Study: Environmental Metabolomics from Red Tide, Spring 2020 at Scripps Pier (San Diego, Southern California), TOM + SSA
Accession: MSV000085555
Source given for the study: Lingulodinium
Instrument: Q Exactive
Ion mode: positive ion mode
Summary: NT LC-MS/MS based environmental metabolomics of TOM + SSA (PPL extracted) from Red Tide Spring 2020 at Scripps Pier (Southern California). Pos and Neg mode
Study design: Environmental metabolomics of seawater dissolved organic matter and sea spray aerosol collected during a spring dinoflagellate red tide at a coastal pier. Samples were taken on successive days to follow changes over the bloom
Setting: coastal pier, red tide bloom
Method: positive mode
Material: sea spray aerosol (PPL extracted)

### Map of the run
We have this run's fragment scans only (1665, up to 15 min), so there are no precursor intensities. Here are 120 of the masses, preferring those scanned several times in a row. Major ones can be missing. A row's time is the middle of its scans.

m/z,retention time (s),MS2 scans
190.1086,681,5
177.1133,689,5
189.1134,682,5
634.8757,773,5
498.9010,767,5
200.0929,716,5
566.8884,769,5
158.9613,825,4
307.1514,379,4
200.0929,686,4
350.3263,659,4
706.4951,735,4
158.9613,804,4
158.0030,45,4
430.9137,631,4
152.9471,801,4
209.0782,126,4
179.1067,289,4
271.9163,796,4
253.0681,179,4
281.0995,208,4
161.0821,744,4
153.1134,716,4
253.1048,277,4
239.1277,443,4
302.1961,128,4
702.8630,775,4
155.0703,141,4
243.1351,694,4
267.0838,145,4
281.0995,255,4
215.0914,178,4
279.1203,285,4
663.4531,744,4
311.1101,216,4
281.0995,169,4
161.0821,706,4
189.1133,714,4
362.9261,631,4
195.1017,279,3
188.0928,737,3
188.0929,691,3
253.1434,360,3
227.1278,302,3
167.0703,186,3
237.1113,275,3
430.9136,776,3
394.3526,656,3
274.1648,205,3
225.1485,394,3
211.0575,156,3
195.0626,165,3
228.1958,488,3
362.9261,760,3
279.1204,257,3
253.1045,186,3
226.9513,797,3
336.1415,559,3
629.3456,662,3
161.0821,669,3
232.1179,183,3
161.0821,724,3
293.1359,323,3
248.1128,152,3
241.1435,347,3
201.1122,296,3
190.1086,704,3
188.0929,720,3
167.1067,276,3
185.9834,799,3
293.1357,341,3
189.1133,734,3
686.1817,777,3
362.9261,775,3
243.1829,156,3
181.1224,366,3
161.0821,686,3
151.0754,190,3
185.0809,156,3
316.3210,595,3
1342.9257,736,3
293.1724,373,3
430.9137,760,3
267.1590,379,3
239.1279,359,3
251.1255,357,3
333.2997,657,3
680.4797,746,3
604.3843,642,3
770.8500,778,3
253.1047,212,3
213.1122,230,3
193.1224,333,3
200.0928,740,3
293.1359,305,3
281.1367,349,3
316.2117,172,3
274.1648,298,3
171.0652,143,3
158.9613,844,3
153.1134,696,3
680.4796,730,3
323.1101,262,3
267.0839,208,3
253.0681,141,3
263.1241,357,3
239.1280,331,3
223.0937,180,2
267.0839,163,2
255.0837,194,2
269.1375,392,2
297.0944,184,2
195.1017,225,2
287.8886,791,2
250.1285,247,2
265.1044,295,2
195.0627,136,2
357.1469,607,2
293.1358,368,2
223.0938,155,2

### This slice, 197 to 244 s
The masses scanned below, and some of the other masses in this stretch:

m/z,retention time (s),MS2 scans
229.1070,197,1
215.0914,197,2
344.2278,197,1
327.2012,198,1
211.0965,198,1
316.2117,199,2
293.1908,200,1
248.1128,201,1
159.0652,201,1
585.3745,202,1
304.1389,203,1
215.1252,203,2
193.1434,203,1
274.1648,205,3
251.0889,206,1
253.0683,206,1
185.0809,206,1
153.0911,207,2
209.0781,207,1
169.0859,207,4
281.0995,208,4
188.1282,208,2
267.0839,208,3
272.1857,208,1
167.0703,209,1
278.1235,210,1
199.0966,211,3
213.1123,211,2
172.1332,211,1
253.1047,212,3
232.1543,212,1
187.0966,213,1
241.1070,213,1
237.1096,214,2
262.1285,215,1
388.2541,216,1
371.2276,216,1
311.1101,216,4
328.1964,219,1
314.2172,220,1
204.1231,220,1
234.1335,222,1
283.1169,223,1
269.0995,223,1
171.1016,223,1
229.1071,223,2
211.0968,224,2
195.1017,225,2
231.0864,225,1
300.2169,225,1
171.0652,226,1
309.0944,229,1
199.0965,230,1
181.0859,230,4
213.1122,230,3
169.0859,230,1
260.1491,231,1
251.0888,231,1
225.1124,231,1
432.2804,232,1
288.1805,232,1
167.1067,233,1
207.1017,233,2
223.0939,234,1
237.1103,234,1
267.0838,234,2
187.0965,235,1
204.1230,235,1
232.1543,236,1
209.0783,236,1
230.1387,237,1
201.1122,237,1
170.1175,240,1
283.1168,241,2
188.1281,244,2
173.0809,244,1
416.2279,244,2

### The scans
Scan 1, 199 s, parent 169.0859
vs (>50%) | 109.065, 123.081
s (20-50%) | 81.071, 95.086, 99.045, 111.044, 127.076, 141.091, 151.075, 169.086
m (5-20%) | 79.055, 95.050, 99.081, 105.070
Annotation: Composition C9H13O3+; not identified further. Estimated probability 1.00.
Peak formulas, by exact mass:
  m/z 79.055 C6H7+ (C3H6O3 lost)
  m/z 81.071 C6H9+ (C3H4O3 lost)
  m/z 95.050 C6H7O+ (C3H6O2 lost)
  m/z 95.086 C7H11+ (C2H2O3 lost)
  m/z 99.045 C5H7O2+ (C4H6O lost)
  m/z 99.081 C6H11O+ (C3H2O2 lost)
  m/z 105.070 C8H9+ (CH2O2 + H2O lost)
  m/z 109.065 C7H9O+ (C2H4O2 lost)
  m/z 111.044 C6H7O2+ (C3H6O lost)
  m/z 123.081 C8H11O+ (CH2O2 lost)
  m/z 127.076 C7H11O2+ (C2H2O lost)
  m/z 141.091 C8H13O2+ (CO lost)
  m/z 151.075 C9H11O2+ (H2O lost)
  m/z 169.086 C9H13O3+ precursor

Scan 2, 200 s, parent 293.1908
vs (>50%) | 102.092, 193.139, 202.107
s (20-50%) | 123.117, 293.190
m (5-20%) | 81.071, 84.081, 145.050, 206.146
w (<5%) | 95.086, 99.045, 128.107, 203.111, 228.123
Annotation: Small ions: 123.117 C9H15+, 102.092 C5H12NO+, 84.081 C5H10N+, 81.071 C6H9+.

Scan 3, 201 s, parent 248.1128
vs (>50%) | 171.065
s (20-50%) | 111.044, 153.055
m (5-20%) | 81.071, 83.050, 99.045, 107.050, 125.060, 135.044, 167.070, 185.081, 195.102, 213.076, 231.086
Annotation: C10H18NO6+; most likely C10H14O6 as [M+NH4]+. No structure assigned. Estimated probability 0.96.
Peak formulas, by exact mass:
  m/z 81.071 C6H9+
  m/z 83.050 C5H7O+
  m/z 99.045 C5H7O2+
  m/z 107.050 C7H7O+
  m/z 111.044 C6H7O2+
  m/z 125.060 C7H9O2+
  m/z 135.044 C8H7O2+
  m/z 153.055 C8H9O3+
  m/z 167.070 C9H11O3+
  m/z 171.065 C8H11O4+ (C2H7NO2 lost)
  m/z 185.081 C9H13O4+ (CH5NO2 lost)
  m/z 213.076 C10H13O5+ (H2O + NH3 lost)
  m/z 231.086 C10H15O6+ (NH3 lost)

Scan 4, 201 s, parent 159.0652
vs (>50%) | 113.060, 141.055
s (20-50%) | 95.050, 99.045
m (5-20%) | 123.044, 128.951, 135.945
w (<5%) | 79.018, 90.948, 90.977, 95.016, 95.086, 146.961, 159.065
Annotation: Composition C7H11O4+; not identified further. May be an in-source fragment. Estimated probability 1.00.
Peak formulas, by exact mass:
  m/z 95.050 C6H7O+ (CH2O2 + H2O lost)
  m/z 99.045 C5H7O2+ (C2H4O2 lost)
  m/z 113.060 C6H9O2+ (CH2O2 lost)
  m/z 123.044 C7H7O2+ (2 H2O lost)
  m/z 141.055 C7H9O3+ (H2O lost)
  m/z 159.065 C7H11O4+ precursor

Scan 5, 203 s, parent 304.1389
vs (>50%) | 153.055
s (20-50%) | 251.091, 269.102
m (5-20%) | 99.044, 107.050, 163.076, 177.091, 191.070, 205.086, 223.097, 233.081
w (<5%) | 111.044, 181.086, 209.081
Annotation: C13H22NO7+; most likely C13H18O7 as [M+NH4]+. No structure assigned. Estimated probability 0.99.
Peak formulas, by exact mass:
  m/z 99.044 C5H7O2+
  m/z 107.050 C7H7O+
  m/z 153.055 C8H9O3+
  m/z 163.076 C10H11O2+
  m/z 177.091 C11H13O2+
  m/z 191.070 C11H11O3+
  m/z 205.086 C12H13O3+
  m/z 209.081 C11H13O4+
  m/z 223.097 C12H15O4+
  m/z 233.081 C13H13O4+
  m/z 251.091 C13H15O5+ (2 H2O + NH3 lost)
  m/z 269.102 C13H17O6+ (H2O + NH3 lost)

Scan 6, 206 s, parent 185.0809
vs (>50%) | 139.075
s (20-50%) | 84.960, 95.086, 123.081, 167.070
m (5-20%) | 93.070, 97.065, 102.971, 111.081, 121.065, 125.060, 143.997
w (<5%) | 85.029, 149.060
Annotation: C9H13O4+; most likely C9H12O4 as [M+H]+. No structure assigned. Estimated probability 0.75.
Peak formulas, by exact mass:
  m/z 85.029 C4H5O2+
  m/z 93.070 C7H9+ (C2H4O4 lost)
  m/z 95.086 C7H11+ (C2H2O4 lost)
  m/z 97.065 C6H9O+ (C3H4O3 lost)
  m/z 111.081 C7H11O+ (C2H2O3 lost)
  m/z 121.065 C8H9O+ (CH2O2 + H2O lost)
  m/z 123.081 C8H11O+ (CH2O3 lost)
  m/z 125.060 C7H9O2+ (C2H4O2 lost)
  m/z 139.075 C8H11O2+ (CH2O2 lost)
  m/z 149.060 C9H9O2+ (2 H2O lost)
  m/z 167.070 C9H11O3+ (H2O lost)

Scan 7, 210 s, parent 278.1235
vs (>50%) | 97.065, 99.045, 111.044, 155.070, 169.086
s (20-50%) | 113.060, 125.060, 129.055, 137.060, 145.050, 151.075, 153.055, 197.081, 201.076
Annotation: Composition C11H20NO7+; not identified further. Estimated probability 0.99.
Peak formulas, by exact mass:
  m/z 97.065 C6H9O+
  m/z 99.045 C5H7O2+
  m/z 111.044 C6H7O2+
  m/z 113.060 C6H9O2+
  m/z 125.060 C7H9O2+
  m/z 129.055 C6H9O3+
  m/z 137.060 C8H9O2+
  m/z 145.050 C6H9O4+
  m/z 151.075 C9H11O2+
  m/z 153.055 C8H9O3+
  m/z 155.070 C8H11O3+
  m/z 169.086 C9H13O3+
  m/z 197.081 C10H13O4+
  m/z 201.076 C9H13O5+ (C2H7NO2 lost)

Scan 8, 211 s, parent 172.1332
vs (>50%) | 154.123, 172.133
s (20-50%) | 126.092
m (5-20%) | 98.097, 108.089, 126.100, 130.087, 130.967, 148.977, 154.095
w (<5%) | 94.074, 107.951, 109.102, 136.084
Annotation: C9H18NO2+; most likely C9H17NO2 as [M+H]+. No structure assigned. Estimated probability 0.90.
Candidates for C9H17NO2 [M+H]+, with the chance of each:
  gabapentin, NCC1(CC(=O)O)CCCCC1 16%
  none of these 84%
Peak formulas, by exact mass:
  m/z 98.097 C6H12N+ (C3H6O2 lost)
  m/z 126.092 C7H12NO+ (C2H6O lost)
  m/z 130.087 C6H12NO2+ (C3H6 lost)
  m/z 154.123 C9H16NO+ (H2O lost)
  m/z 172.133 C9H18NO2+ precursor

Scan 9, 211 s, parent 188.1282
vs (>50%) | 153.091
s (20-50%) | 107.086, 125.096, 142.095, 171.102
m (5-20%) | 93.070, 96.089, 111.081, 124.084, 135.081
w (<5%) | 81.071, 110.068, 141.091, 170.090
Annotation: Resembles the [M+NH4]+ spectrum of gamma-Octanolactone (CCCCC1CCC(=O)O1, m/z 160.1332); the precursor differs by +CO. (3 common, 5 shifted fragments) Likely C9H14O3, observed as [M+NH4]+. The scaffold is a hypothesis.
Peak formulas, by exact mass:
  m/z 81.071 C6H9+
  m/z 107.086 C8H11+
  m/z 111.081 C7H11O+ (C2H7NO2 lost)
  m/z 125.096 C8H13O+ (CH5NO2 lost)
  m/z 135.081 C9H11O+ (2 H2O + NH3 lost)
  m/z 153.091 C9H13O2+ (H2O + NH3 lost)
  m/z 171.102 C9H15O3+ (NH3 lost)

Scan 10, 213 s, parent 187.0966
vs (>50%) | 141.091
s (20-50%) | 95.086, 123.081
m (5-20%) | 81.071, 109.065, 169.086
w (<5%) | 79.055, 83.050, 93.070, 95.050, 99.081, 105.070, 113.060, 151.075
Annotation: C9H15O4+; most likely C9H14O4 as [M+H]+. No structure assigned. Estimated probability 0.85.
Peak formulas, by exact mass:
  m/z 81.071 C6H9+
  m/z 95.086 C7H11+ (C2H4O4 lost)
  m/z 109.065 C7H9O+ (C2H6O3 lost)
  m/z 123.081 C8H11O+ (CH2O2 + H2O lost)
  m/z 141.091 C8H13O2+ (CH2O2 lost)
  m/z 151.075 C9H11O2+ (2 H2O lost)
  m/z 169.086 C9H13O3+ (H2O lost)

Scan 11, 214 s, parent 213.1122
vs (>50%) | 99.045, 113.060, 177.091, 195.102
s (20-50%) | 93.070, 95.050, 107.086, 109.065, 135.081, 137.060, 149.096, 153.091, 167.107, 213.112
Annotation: C11H17O4+; most likely C11H16O4 as [M+H]+. No structure assigned. Estimated probability 0.71.
Peak formulas, by exact mass:
  m/z 93.070 C7H9+
  m/z 95.050 C6H7O+
  m/z 99.045 C5H7O2+
  m/z 107.086 C8H11+
  m/z 109.065 C7H9O+
  m/z 113.060 C6H9O2+
  m/z 135.081 C9H11O+ (C2H6O3 lost)
  m/z 137.060 C8H9O2+ (C3H8O2 lost)
  m/z 149.096 C10H13O+ (CH2O2 + H2O lost)
  m/z 153.091 C9H13O2+ (C2H4O2 lost)
  m/z 167.107 C10H15O2+ (CH2O2 lost)
  m/z 177.091 C11H13O2+ (2 H2O lost)
  m/z 195.102 C11H15O3+ (H2O lost)
  m/z 213.112 C11H17O4+ precursor

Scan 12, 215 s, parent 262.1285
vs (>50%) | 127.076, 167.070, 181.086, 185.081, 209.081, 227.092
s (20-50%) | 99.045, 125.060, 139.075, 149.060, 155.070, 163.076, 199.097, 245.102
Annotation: C11H20NO6+; most likely C11H16O6 as [M+NH4]+. No structure assigned. Estimated probability 0.96.
Peak formulas, by exact mass:
  m/z 99.045 C5H7O2+
  m/z 125.060 C7H9O2+
  m/z 127.076 C7H11O2+
  m/z 139.075 C8H11O2+
  m/z 149.060 C9H9O2+
  m/z 155.070 C8H11O3+
  m/z 163.076 C10H11O2+
  m/z 167.070 C9H11O3+
  m/z 181.086 C10H13O3+
  m/z 185.081 C9H13O4+ (C2H7NO2 lost)
  m/z 199.097 C10H15O4+ (CH5NO2 lost)
  m/z 209.081 C11H13O4+ (2 H2O + NH3 lost)
  m/z 227.092 C11H15O5+ (H2O + NH3 lost)
  m/z 245.102 C11H17O6+ (NH3 lost)

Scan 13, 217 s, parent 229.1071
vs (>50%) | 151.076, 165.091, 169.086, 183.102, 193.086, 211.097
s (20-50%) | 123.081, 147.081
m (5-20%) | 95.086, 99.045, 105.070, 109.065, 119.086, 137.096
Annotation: C11H17O5+; most likely C11H16O5 as [M+H]+. No structure assigned. Estimated probability 0.90.
Peak formulas, by exact mass:
  m/z 95.086 C7H11+
  m/z 99.045 C5H7O2+
  m/z 105.070 C8H9+
  m/z 109.065 C7H9O+
  m/z 119.086 C9H11+
  m/z 123.081 C8H11O+
  m/z 137.096 C9H13O+ (C2H4O4 lost)
  m/z 147.081 C10H11O+
  m/z 151.076 C9H11O2+ (C2H6O3 lost)
  m/z 165.091 C10H13O2+ (CH2O2 + H2O lost)
  m/z 169.086 C9H13O3+ (C2H4O2 lost)
  m/z 183.102 C10H15O3+ (CH2O2 lost)
  m/z 193.086 C11H13O3+ (2 H2O lost)
  m/z 211.097 C11H15O4+ (H2O lost)

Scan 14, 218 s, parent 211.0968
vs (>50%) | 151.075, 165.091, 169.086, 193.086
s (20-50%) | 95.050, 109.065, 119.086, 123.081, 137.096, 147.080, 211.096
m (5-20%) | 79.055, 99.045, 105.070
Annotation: Comes out with scan 13, and the two masses fit one molecule, C11H16O5, as [M+H]+ there and [M+H-H2O]+ here. The ion is then C11H15O4+.
Peak formulas, by exact mass:
  m/z 79.055 C6H7+
  m/z 95.050 C6H7O+
  m/z 105.070 C8H9+
  m/z 109.065 C7H9O+
  m/z 119.086 C9H11+ (C2H4O4 lost)
  m/z 123.081 C8H11O+ (C3H4O3 lost)
  m/z 137.096 C9H13O+ (C2H2O3 lost)
  m/z 147.080 C10H11O+ (CH2O2 + H2O lost)
  m/z 151.075 C9H11O2+ (C2H4O2 lost)
  m/z 165.091 C10H13O2+ (CH2O2 lost)
  m/z 193.086 C11H13O3+ (H2O lost)
  m/z 211.096 C11H15O4+ precursor

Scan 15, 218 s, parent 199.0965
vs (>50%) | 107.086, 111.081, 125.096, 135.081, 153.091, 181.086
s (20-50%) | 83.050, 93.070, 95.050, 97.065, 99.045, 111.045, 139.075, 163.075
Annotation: Composition C10H15O4+; not identified further. Estimated probability 1.00.
Peak formulas, by exact mass:
  m/z 83.050 C5H7O+
  m/z 93.070 C7H9+
  m/z 95.050 C6H7O+
  m/z 97.065 C6H9O+
  m/z 99.045 C5H7O2+
  m/z 107.086 C8H11+ (C2H4O4 lost)
  m/z 111.045 C6H7O2+ (C4H8O2 lost)
  m/z 111.081 C7H11O+ (C3H4O3 lost)
  m/z 125.096 C8H13O+ (C2H2O3 lost)
  m/z 135.081 C9H11O+ (CH2O2 + H2O lost)
  m/z 139.075 C8H11O2+ (C2H4O2 lost)
  m/z 153.091 C9H13O2+ (CH2O2 lost)
  m/z 163.075 C10H11O2+ (2 H2O lost)
  m/z 181.086 C10H13O3+ (H2O lost)

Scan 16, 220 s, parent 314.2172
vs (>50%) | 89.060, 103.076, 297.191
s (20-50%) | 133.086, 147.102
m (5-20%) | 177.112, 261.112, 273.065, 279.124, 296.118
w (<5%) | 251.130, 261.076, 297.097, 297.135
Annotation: C13H32NO7+; most likely C13H28O7 as [M+NH4]+. No structure assigned. Estimated probability 0.97.
Candidates for C13H28O7 [M+NH4]+, with the chance of each:
  hexaethylene glycol monomethyl ether, COCCOCCOCCOCCOCCOCCO 46%
  none of these 54%
Peak formulas, by exact mass:
  m/z 89.060 C4H9O2+
  m/z 103.076 C5H11O2+
  m/z 133.086 C6H13O3+
  m/z 147.102 C7H15O3+
  m/z 297.191 C13H29O7+ (NH3 lost)

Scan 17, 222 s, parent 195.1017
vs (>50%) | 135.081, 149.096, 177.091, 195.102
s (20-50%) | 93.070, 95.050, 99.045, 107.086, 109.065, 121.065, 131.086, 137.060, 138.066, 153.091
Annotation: Composition C11H15O3+; not identified further. Estimated probability 1.00.
Peak formulas, by exact mass:
  m/z 93.070 C7H9+
  m/z 95.050 C6H7O+
  m/z 99.045 C5H7O2+ (C6H8O lost)
  m/z 107.086 C8H11+ (C3H4O3 lost)
  m/z 109.065 C7H9O+ (C4H6O2 lost)
  m/z 121.065 C8H9O+ (C3H6O2 lost)
  m/z 131.086 C10H11+ (CH2O2 + H2O lost)
  m/z 135.081 C9H11O+ (C2H4O2 lost)
  m/z 137.060 C8H9O2+ (C3H6O lost)
  m/z 149.096 C10H13O+ (CH2O2 lost)
  m/z 153.091 C9H13O2+ (C2H2O lost)
  m/z 177.091 C11H13O2+ (H2O lost)
  m/z 195.102 C11H15O3+ precursor

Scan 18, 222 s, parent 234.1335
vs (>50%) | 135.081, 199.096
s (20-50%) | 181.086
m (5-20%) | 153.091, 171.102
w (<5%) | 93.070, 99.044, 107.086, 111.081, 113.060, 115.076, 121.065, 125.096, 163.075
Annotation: C10H20NO5+; most likely C10H16O5 as [M+NH4]+. No structure assigned. Estimated probability 0.98.
Peak formulas, by exact mass:
  m/z 107.086 C8H11+
  m/z 135.081 C9H11O+
  m/z 153.091 C9H13O2+
  m/z 163.075 C10H11O2+
  m/z 171.102 C9H15O3+ (CH5NO2 lost)
  m/z 181.086 C10H13O3+ (2 H2O + NH3 lost)
  m/z 199.096 C10H15O4+ (H2O + NH3 lost)

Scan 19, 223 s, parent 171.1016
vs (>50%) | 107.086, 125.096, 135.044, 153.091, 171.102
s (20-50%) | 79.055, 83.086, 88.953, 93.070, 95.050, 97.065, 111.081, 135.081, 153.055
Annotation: Composition C9H15O3+; not identified further. Estimated probability 1.00.
Peak formulas, by exact mass:
  m/z 79.055 C6H7+ (C3H8O3 lost)
  m/z 83.086 C6H11+ (C3H4O3 lost)
  m/z 93.070 C7H9+ (C2H6O3 lost)
  m/z 95.050 C6H7O+ (C3H8O2 lost)
  m/z 97.065 C6H9O+ (C3H6O2 lost)
  m/z 107.086 C8H11+ (CH2O2 + H2O lost)
  m/z 111.081 C7H11O+ (C2H4O2 lost)
  m/z 125.096 C8H13O+ (CH2O2 lost)
  m/z 135.081 C9H11O+ (2 H2O lost)
  m/z 153.091 C9H13O2+ (H2O lost)
  m/z 171.102 C9H15O3+ precursor

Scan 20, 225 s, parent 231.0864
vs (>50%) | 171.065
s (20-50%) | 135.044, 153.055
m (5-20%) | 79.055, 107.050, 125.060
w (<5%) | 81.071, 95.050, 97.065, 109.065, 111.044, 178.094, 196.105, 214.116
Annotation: C10H15O6+; most likely C10H14O6 as [M+H]+. No structure assigned. Estimated probability 0.85.
Peak formulas, by exact mass:
  m/z 79.055 C6H7+
  m/z 107.050 C7H7O+
  m/z 111.044 C6H7O2+
  m/z 125.060 C7H9O2+
  m/z 135.044 C8H7O2+
  m/z 153.055 C8H9O3+ (C2H6O3 lost)
  m/z 171.065 C8H11O4+ (C2H4O2 lost)

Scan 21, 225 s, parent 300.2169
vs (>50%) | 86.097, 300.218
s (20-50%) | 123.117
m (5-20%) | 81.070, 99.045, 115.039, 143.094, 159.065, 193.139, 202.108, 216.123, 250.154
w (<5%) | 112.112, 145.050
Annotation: Ion formula probably C16H30NO4+. Estimated probability 0.78.
Candidates for C16H29NO4 [M+H]+, with the chance of each:
  CC(=O)CCC(=O)OC1CC(C)(C)N(CCO)C(C)(C)C1 4%
  CCN1C(C)(C)CC(OC(=O)CCCC(=O)O)CC1(C)C (in silico) 4%
  CCN1C(C)(C)CC(OC(=O)CCC(=O)OC)CC1(C)C 3%
  none of these 89%
Peak formulas, by exact mass:
  m/z 81.070 C6H9+
  m/z 86.097 C5H12N+
  m/z 99.045 C5H7O2+
  m/z 112.112 C7H14N+
  m/z 115.039 C5H7O3+
  m/z 123.117 C9H15+
  m/z 159.065 C7H11O4+
  m/z 202.108 C9H16NO4+ (C7H14 lost)
  m/z 216.123 C10H18NO4+ (C6H12 lost)
  m/z 300.218 C16H30NO4+ precursor

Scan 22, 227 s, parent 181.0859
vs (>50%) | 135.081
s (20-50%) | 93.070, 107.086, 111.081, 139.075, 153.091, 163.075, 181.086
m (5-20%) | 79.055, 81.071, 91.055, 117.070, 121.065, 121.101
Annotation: Composition C10H13O3+; not identified further. Estimated probability 1.00.
Peak formulas, by exact mass:
  m/z 79.055 C6H7+
  m/z 81.071 C6H9+
  m/z 91.055 C7H7+ (C3H6O3 lost)
  m/z 93.070 C7H9+ (C3H4O3 lost)
  m/z 107.086 C8H11+ (C2H2O3 lost)
  m/z 111.081 C7H11O+ (C3H2O2 lost)
  m/z 117.070 C9H9+ (CH2O2 + H2O lost)
  m/z 121.065 C8H9O+ (C2H4O2 lost)
  m/z 135.081 C9H11O+ (CH2O2 lost)
  m/z 139.075 C8H11O2+ (C2H2O lost)
  m/z 153.091 C9H13O2+ (CO lost)
  m/z 163.075 C10H11O2+ (H2O lost)
  m/z 181.086 C10H13O3+ precursor

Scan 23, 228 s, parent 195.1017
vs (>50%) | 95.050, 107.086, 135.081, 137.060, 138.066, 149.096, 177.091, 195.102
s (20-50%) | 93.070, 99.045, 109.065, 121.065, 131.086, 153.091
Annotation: Composition C11H15O3+; not identified further. Estimated probability 1.00.
Peak formulas, by exact mass:
  m/z 93.070 C7H9+
  m/z 95.050 C6H7O+
  m/z 99.045 C5H7O2+ (C6H8O lost)
  m/z 107.086 C8H11+ (C3H4O3 lost)
  m/z 109.065 C7H9O+ (C4H6O2 lost)
  m/z 121.065 C8H9O+ (C3H6O2 lost)
  m/z 131.086 C10H11+ (CH2O2 + H2O lost)
  m/z 135.081 C9H11O+ (C2H4O2 lost)
  m/z 137.060 C8H9O2+ (C3H6O lost)
  m/z 149.096 C10H13O+ (CH2O2 lost)
  m/z 153.091 C9H13O2+ (C2H2O lost)
  m/z 177.091 C11H13O2+ (H2O lost)
  m/z 195.102 C11H15O3+ precursor

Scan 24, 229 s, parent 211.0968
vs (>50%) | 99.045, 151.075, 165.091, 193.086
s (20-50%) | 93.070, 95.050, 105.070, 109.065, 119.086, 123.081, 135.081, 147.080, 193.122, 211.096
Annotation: Elutes with scan 13, and together they fit one molecule, C11H16O5, as [M+H]+ there and [M+H-H2O]+ here. So this ion is probably C11H15O4+.
Peak formulas, by exact mass:
  m/z 93.070 C7H9+
  m/z 95.050 C6H7O+
  m/z 99.045 C5H7O2+
  m/z 105.070 C8H9+
  m/z 109.065 C7H9O+
  m/z 119.086 C9H11+ (C2H4O4 lost)
  m/z 123.081 C8H11O+ (C3H4O3 lost)
  m/z 135.081 C9H11O+ (C2H4O3 lost)
  m/z 147.080 C10H11O+ (CH2O2 + H2O lost)
  m/z 151.075 C9H11O2+ (C2H4O2 lost)
  m/z 165.091 C10H13O2+ (CH2O2 lost)
  m/z 193.086 C11H13O3+ (H2O lost)
  m/z 211.096 C11H15O4+ precursor

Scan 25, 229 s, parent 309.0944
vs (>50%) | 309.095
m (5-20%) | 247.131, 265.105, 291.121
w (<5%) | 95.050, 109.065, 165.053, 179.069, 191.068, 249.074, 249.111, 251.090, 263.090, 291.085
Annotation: Ion formula probably C13H18NaO7+. Estimated probability 0.82.
Peak formulas, by exact mass:
  m/z 95.050 C6H7O+
  m/z 109.065 C7H9O+
  m/z 165.053 C7H10NaO3+
  m/z 179.069 C8H12NaO3+
  m/z 191.068 C9H12NaO3+
  m/z 249.074 C11H14NaO5+ (C2H4O2 lost)
  m/z 251.090 C11H16NaO5+ (C2H2O2 lost)
  m/z 263.090 C12H16NaO5+ (CH2O2 lost)
  m/z 265.105 C12H18NaO5+ (CO2 lost)
  m/z 291.085 C13H16NaO6+ (H2O lost)
  m/z 309.095 C13H18NaO7+ precursor

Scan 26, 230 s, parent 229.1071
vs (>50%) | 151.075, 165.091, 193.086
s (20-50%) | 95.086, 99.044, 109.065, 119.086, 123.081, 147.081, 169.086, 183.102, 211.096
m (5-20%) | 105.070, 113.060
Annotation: C11H17O5+; most likely C11H16O5 as [M+H]+. No structure assigned. Estimated probability 0.90.
Peak formulas, by exact mass:
  m/z 95.086 C7H11+
  m/z 99.044 C5H7O2+
  m/z 105.070 C8H9+
  m/z 109.065 C7H9O+
  m/z 113.060 C6H9O2+
  m/z 119.086 C9H11+
  m/z 123.081 C8H11O+
  m/z 147.081 C10H11O+
  m/z 151.075 C9H11O2+ (C2H6O3 lost)
  m/z 165.091 C10H13O2+ (CH2O2 + H2O lost)
  m/z 169.086 C9H13O3+ (C2H4O2 lost)
  m/z 183.102 C10H15O3+ (CH2O2 lost)
  m/z 193.086 C11H13O3+ (2 H2O lost)
  m/z 211.096 C11H15O4+ (H2O lost)

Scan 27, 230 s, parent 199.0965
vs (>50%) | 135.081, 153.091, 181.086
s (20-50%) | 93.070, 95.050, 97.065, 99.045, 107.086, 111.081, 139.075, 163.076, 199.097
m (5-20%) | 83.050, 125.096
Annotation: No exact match. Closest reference: Hydroxyphenyllactic acid, O=C(O)C(O)Cc1ccc(O)cc1 ([M+H]+ 183.0652), shifted by +16.0313 (+CH4). (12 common, 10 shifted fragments) That gives C10H14O4 ([M+H]+). The scaffold is a hypothesis.
Peak formulas, by exact mass:
  m/z 93.070 C7H9+
  m/z 95.050 C6H7O+
  m/z 97.065 C6H9O+
  m/z 107.086 C8H11+ (C2H4O4 lost)
  m/z 111.081 C7H11O+ (C3H4O3 lost)
  m/z 125.096 C8H13O+ (C2H2O3 lost)
  m/z 135.081 C9H11O+ (CH2O2 + H2O lost)
  m/z 139.075 C8H11O2+ (C2H4O2 lost)
  m/z 153.091 C9H13O2+ (CH2O2 lost)
  m/z 163.076 C10H11O2+ (2 H2O lost)
  m/z 181.086 C10H13O3+ (H2O lost)
  m/z 199.097 C10H15O4+ precursor

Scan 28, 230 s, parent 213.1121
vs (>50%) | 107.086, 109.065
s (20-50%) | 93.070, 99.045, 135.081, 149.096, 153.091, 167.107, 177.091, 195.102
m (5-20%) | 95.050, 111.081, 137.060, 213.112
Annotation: C11H17O4+; most likely C11H16O4 as [M+H]+. No structure assigned. Estimated probability 0.87.
Peak formulas, by exact mass:
  m/z 93.070 C7H9+
  m/z 95.050 C6H7O+
  m/z 99.045 C5H7O2+
  m/z 107.086 C8H11+
  m/z 109.065 C7H9O+
  m/z 111.081 C7H11O+
  m/z 135.081 C9H11O+ (C2H6O3 lost)
  m/z 137.060 C8H9O2+ (C3H8O2 lost)
  m/z 149.096 C10H13O+ (CH2O2 + H2O lost)
  m/z 153.091 C9H13O2+ (C2H4O2 lost)
  m/z 167.107 C10H15O2+ (CH2O2 lost)
  m/z 177.091 C11H13O2+ (2 H2O lost)
  m/z 195.102 C11H15O3+ (H2O lost)
  m/z 213.112 C11H17O4+ precursor

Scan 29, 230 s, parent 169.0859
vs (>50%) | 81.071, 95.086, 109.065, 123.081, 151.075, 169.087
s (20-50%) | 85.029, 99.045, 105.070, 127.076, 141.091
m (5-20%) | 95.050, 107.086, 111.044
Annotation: Composition C9H13O3+; not identified further. Estimated probability 1.00.
Peak formulas, by exact mass:
  m/z 81.071 C6H9+ (C3H4O3 lost)
  m/z 85.029 C4H5O2+ (C5H8O lost)
  m/z 95.050 C6H7O+ (C3H6O2 lost)
  m/z 95.086 C7H11+ (C2H2O3 lost)
  m/z 99.045 C5H7O2+ (C4H6O lost)
  m/z 105.070 C8H9+ (CH2O2 + H2O lost)
  m/z 107.086 C8H11+ (CH2O3 lost)
  m/z 109.065 C7H9O+ (C2H4O2 lost)
  m/z 111.044 C6H7O2+ (C3H6O lost)
  m/z 123.081 C8H11O+ (CH2O2 lost)
  m/z 127.076 C7H11O2+ (C2H2O lost)
  m/z 141.091 C8H13O2+ (CO lost)
  m/z 151.075 C9H11O2+ (H2O lost)
  m/z 169.087 C9H13O3+ precursor

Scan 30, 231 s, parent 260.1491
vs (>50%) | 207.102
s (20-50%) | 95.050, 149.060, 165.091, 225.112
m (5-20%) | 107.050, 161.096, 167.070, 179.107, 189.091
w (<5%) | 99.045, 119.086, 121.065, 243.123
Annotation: C12H22NO5+; most likely C12H18O5 as [M+NH4]+. No structure assigned. Estimated probability 0.91.
Peak formulas, by exact mass:
  m/z 95.050 C6H7O+
  m/z 107.050 C7H7O+
  m/z 121.065 C8H9O+
  m/z 149.060 C9H9O2+
  m/z 161.096 C11H13O+
  m/z 165.091 C10H13O2+
  m/z 167.070 C9H11O3+
  m/z 179.107 C11H15O2+
  m/z 189.091 C12H13O2+
  m/z 207.102 C12H15O3+ (2 H2O + NH3 lost)
  m/z 225.112 C12H17O4+ (H2O + NH3 lost)
  m/z 243.123 C12H19O5+ (NH3 lost)

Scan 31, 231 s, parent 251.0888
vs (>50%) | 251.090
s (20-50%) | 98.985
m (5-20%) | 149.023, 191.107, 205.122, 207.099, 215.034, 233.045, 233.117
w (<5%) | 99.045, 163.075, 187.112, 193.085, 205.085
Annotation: Composition C11H16NaO5+; not identified further. Estimated probability 0.91.
Peak formulas, by exact mass:
  m/z 99.045 C5H7O2+
  m/z 149.023 C8H5O3+
  m/z 163.075 C10H11O2+
  m/z 193.085 C9H14NaO3+ (C2H2O2 lost)
  m/z 205.085 C10H14NaO3+ (CH2O2 lost)
  m/z 207.099 C10H16NaO3+ (CO2 lost)
  m/z 251.090 C11H16NaO5+ precursor

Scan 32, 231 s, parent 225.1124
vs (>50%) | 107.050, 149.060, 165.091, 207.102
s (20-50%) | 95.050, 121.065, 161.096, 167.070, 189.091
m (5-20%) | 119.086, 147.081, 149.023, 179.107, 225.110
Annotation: Comes out with scan 30, and together they fit one molecule, C12H18O5, as [M+NH4]+ there and [M+H-H2O]+ here. So this ion is probably C12H17O4+.
Peak formulas, by exact mass:
  m/z 95.050 C6H7O+
  m/z 107.050 C7H7O+
  m/z 119.086 C9H11+
  m/z 121.065 C8H9O+
  m/z 147.081 C10H11O+ (C2H6O3 lost)
  m/z 149.060 C9H9O2+ (C3H8O2 lost)
  m/z 161.096 C11H13O+ (CH2O2 + H2O lost)
  m/z 165.091 C10H13O2+ (C2H4O2 lost)
  m/z 167.070 C9H11O3+ (C3H6O lost)
  m/z 179.107 C11H15O2+ (CH2O2 lost)
  m/z 189.091 C12H13O2+ (2 H2O lost)
  m/z 207.102 C12H15O3+ (H2O lost)

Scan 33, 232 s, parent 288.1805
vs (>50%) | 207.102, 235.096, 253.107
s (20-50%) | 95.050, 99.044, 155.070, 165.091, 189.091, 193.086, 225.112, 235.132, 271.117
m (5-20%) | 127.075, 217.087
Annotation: C14H26NO5+; most likely C14H22O5 as [M+NH4]+. No structure assigned. Estimated probability 0.85.
Peak formulas, by exact mass:
  m/z 95.050 C6H7O+
  m/z 99.044 C5H7O2+
  m/z 127.075 C7H11O2+
  m/z 155.070 C8H11O3+
  m/z 189.091 C12H13O2+
  m/z 193.086 C11H13O3+
  m/z 207.102 C12H15O3+
  m/z 225.112 C12H17O4+

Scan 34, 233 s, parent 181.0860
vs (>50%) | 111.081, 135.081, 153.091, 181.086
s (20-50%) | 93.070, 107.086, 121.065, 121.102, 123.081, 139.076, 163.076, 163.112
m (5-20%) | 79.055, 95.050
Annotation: Composition C10H13O3+; not identified further. Estimated probability 1.00.
Peak formulas, by exact mass:
  m/z 79.055 C6H7+
  m/z 93.070 C7H9+ (C3H4O3 lost)
  m/z 95.050 C6H7O+ (C4H6O2 lost)
  m/z 107.086 C8H11+ (C2H2O3 lost)
  m/z 111.081 C7H11O+ (C3H2O2 lost)
  m/z 121.065 C8H9O+ (C2H4O2 lost)
  m/z 123.081 C8H11O+ (C2H2O2 lost)
  m/z 135.081 C9H11O+ (CH2O2 lost)
  m/z 139.076 C8H11O2+ (C2H2O lost)
  m/z 153.091 C9H13O2+ (CO lost)
  m/z 163.076 C10H11O2+ (H2O lost)
  m/z 181.086 C10H13O3+ precursor

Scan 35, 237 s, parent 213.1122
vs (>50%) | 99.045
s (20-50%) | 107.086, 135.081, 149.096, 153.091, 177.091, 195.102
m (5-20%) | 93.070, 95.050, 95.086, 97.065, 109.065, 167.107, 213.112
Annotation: Composition C11H17O4+; not identified further. Estimated probability 1.00.
Peak formulas, by exact mass:
  m/z 93.070 C7H9+
  m/z 95.050 C6H7O+
  m/z 95.086 C7H11+
  m/z 97.065 C6H9O+
  m/z 99.045 C5H7O2+
  m/z 107.086 C8H11+
  m/z 109.065 C7H9O+
  m/z 135.081 C9H11O+ (C2H6O3 lost)
  m/z 149.096 C10H13O+ (CH2O2 + H2O lost)
  m/z 153.091 C9H13O2+ (C2H4O2 lost)
  m/z 167.107 C10H15O2+ (CH2O2 lost)
  m/z 177.091 C11H13O2+ (2 H2O lost)
  m/z 195.102 C11H15O3+ (H2O lost)
  m/z 213.112 C11H17O4+ precursor

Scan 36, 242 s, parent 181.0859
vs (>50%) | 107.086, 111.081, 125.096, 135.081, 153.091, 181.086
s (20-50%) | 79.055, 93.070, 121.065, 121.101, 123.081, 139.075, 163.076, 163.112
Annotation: Composition C10H13O3+; not identified further. Estimated probability 1.00.
Peak formulas, by exact mass:
  m/z 79.055 C6H7+
  m/z 93.070 C7H9+ (C3H4O3 lost)
  m/z 107.086 C8H11+ (C2H2O3 lost)
  m/z 111.081 C7H11O+ (C3H2O2 lost)
  m/z 121.065 C8H9O+ (C2H4O2 lost)
  m/z 123.081 C8H11O+ (C2H2O2 lost)
  m/z 125.096 C8H13O+ (C2O2 lost)
  m/z 135.081 C9H11O+ (CH2O2 lost)
  m/z 139.075 C8H11O2+ (C2H2O lost)
  m/z 153.091 C9H13O2+ (CO lost)
  m/z 163.076 C10H11O2+ (H2O lost)
  m/z 181.086 C10H13O3+ precursor

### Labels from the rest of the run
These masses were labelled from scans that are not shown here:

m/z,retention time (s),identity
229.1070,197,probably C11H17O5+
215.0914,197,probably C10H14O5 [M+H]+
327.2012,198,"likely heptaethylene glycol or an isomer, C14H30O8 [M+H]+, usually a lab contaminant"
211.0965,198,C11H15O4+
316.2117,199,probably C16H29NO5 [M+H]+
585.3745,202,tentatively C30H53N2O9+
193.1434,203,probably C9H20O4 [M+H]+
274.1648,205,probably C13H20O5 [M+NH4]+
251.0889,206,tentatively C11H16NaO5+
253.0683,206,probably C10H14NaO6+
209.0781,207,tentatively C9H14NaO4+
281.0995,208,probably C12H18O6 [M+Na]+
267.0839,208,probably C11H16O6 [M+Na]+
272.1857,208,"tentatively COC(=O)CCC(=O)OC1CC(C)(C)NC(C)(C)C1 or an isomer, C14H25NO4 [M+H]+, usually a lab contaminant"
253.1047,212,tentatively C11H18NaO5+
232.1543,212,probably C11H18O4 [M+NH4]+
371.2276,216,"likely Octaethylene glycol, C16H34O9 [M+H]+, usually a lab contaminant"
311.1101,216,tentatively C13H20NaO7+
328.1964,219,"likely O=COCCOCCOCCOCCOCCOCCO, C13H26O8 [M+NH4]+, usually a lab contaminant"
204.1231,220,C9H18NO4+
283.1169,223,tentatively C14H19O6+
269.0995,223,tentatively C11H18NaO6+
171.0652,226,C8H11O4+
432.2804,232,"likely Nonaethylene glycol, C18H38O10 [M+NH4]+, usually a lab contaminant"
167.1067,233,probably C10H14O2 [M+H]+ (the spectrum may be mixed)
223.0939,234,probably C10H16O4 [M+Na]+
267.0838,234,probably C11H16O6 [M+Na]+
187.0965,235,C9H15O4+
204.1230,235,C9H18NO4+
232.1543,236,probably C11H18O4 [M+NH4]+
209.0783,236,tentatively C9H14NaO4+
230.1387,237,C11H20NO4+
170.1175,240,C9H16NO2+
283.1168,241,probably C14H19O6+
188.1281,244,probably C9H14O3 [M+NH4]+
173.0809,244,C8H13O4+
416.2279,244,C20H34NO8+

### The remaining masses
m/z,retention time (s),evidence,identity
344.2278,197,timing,"probably [M+NH4]+ of the molecule that gives 327.2012 (likely heptaethylene glycol or an isomer), usually a lab contaminant"
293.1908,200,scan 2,unknown
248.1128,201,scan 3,probably C10H14O6 [M+NH4]+
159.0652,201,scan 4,C7H11O4+
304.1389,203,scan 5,probably C13H18O7 [M+NH4]+
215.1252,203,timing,probably [M+Na]+ of the molecule that gives 193.1434 (C9H20O4)
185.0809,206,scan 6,probably C9H12O4 [M+H]+
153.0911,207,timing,probably [M+H-H2O]+ of the molecule that gives 188.1282 (C9H14O3)
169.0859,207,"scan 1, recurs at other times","C9H13O3+ (perhaps background, or a peak's tail)"
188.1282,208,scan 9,probably C9H14O3 [M+NH4]+
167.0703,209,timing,probably [M+H-H2O]+ of the molecule that gives 185.0809 (C9H12O4)
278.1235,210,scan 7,C11H20NO7+
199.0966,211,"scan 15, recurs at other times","C10H15O4+ (perhaps background, or a peak's tail)"
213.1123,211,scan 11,probably C11H16O4 [M+H]+
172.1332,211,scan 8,probably C9H17NO2 [M+H]+
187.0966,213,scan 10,probably C9H14O4 [M+H]+
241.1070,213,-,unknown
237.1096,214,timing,probably [M+Na]+ of the molecule that gives 232.1543 (C11H18O4)
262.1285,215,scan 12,probably C11H16O6 [M+NH4]+
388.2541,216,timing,"probably [M+NH4]+ of the molecule that gives 371.2276 (likely Octaethylene glycol), usually a lab contaminant"
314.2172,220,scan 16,probably C13H28O7 [M+NH4]+
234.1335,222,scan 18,probably C10H16O5 [M+NH4]+
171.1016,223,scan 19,C9H15O3+
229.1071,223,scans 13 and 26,probably C11H16O5 [M+H]+
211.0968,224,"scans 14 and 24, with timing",probably [M+H-H2O]+ of the molecule that gives 229.1071 (C11H16O5)
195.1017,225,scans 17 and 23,C11H15O3+
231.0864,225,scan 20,probably C10H14O6 [M+H]+
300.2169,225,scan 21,tentatively C16H30NO4+
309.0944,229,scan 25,tentatively C13H18NaO7+
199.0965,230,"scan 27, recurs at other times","probably C10H14O4 [M+H]+ (perhaps background, or a peak's tail)"
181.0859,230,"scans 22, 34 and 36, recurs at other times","C10H13O3+ (perhaps background, or a peak's tail)"
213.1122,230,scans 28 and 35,probably C11H16O4 [M+H]+
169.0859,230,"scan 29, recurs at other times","C9H13O3+ (perhaps background, or a peak's tail)"
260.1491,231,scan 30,probably C12H18O5 [M+NH4]+
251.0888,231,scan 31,C11H16NaO5+
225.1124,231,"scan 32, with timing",probably [M+H-H2O]+ of the molecule that gives 260.1491 (C12H18O5)
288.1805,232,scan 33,probably C14H22O5 [M+NH4]+
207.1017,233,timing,probably [M+H-2H2O]+ of the molecule that gives 260.1491 (C12H18O5)
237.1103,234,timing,probably [M+Na]+ of the molecule that gives 232.1543 (C11H18O4)
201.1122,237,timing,probably [M+H]+ of the molecule that gives 223.0939 (C10H16O4)

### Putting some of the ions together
- At 198 s, 2 masses probably come from one molecule, likely heptaethylene glycol or an isomer (C14H30O8), usually a lab contaminant: 327.2012 [M+H]+ and 344.2278 [M+NH4]+.
- At 203 s, 2 masses probably come from one molecule, C9H20O4: 193.1434 [M+H]+ and 215.1252 [M+Na]+.
- At 206 s, 2 masses probably come from one molecule, C9H12O4: 185.0809 [M+H]+ and 167.0703 [M+H-H2O]+.
- At 208 s, 2 masses probably come from one molecule, C9H14O3: 188.1282 [M+NH4]+ and 153.0911 [M+H-H2O]+.
- At 212 s, 2 masses probably come from one molecule, C11H18O4: 232.1543 [M+NH4]+ and 237.1096 [M+Na]+.
- At 216 s, 2 masses probably come from one molecule, likely Octaethylene glycol (C16H34O9), usually a lab contaminant: 371.2276 [M+H]+ and 388.2541 [M+NH4]+.
- At 223 s, 2 masses probably come from one molecule, C11H16O5: 229.1071 [M+H]+ and 211.0968 [M+H-H2O]+.
- At 231 s, 3 masses probably come from one molecule, C12H18O5: 260.1491 [M+NH4]+, 225.1124 [M+H-H2O]+ and 207.1017 [M+H-2H2O]+.
- At 234 s, 2 masses probably come from one molecule, C10H16O4: 223.0939 [M+Na]+ and 201.1122 [M+H]+.
- At 236 s, 2 masses probably come from one molecule, C11H18O4: 232.1543 [M+NH4]+ and 237.1103 [M+Na]+.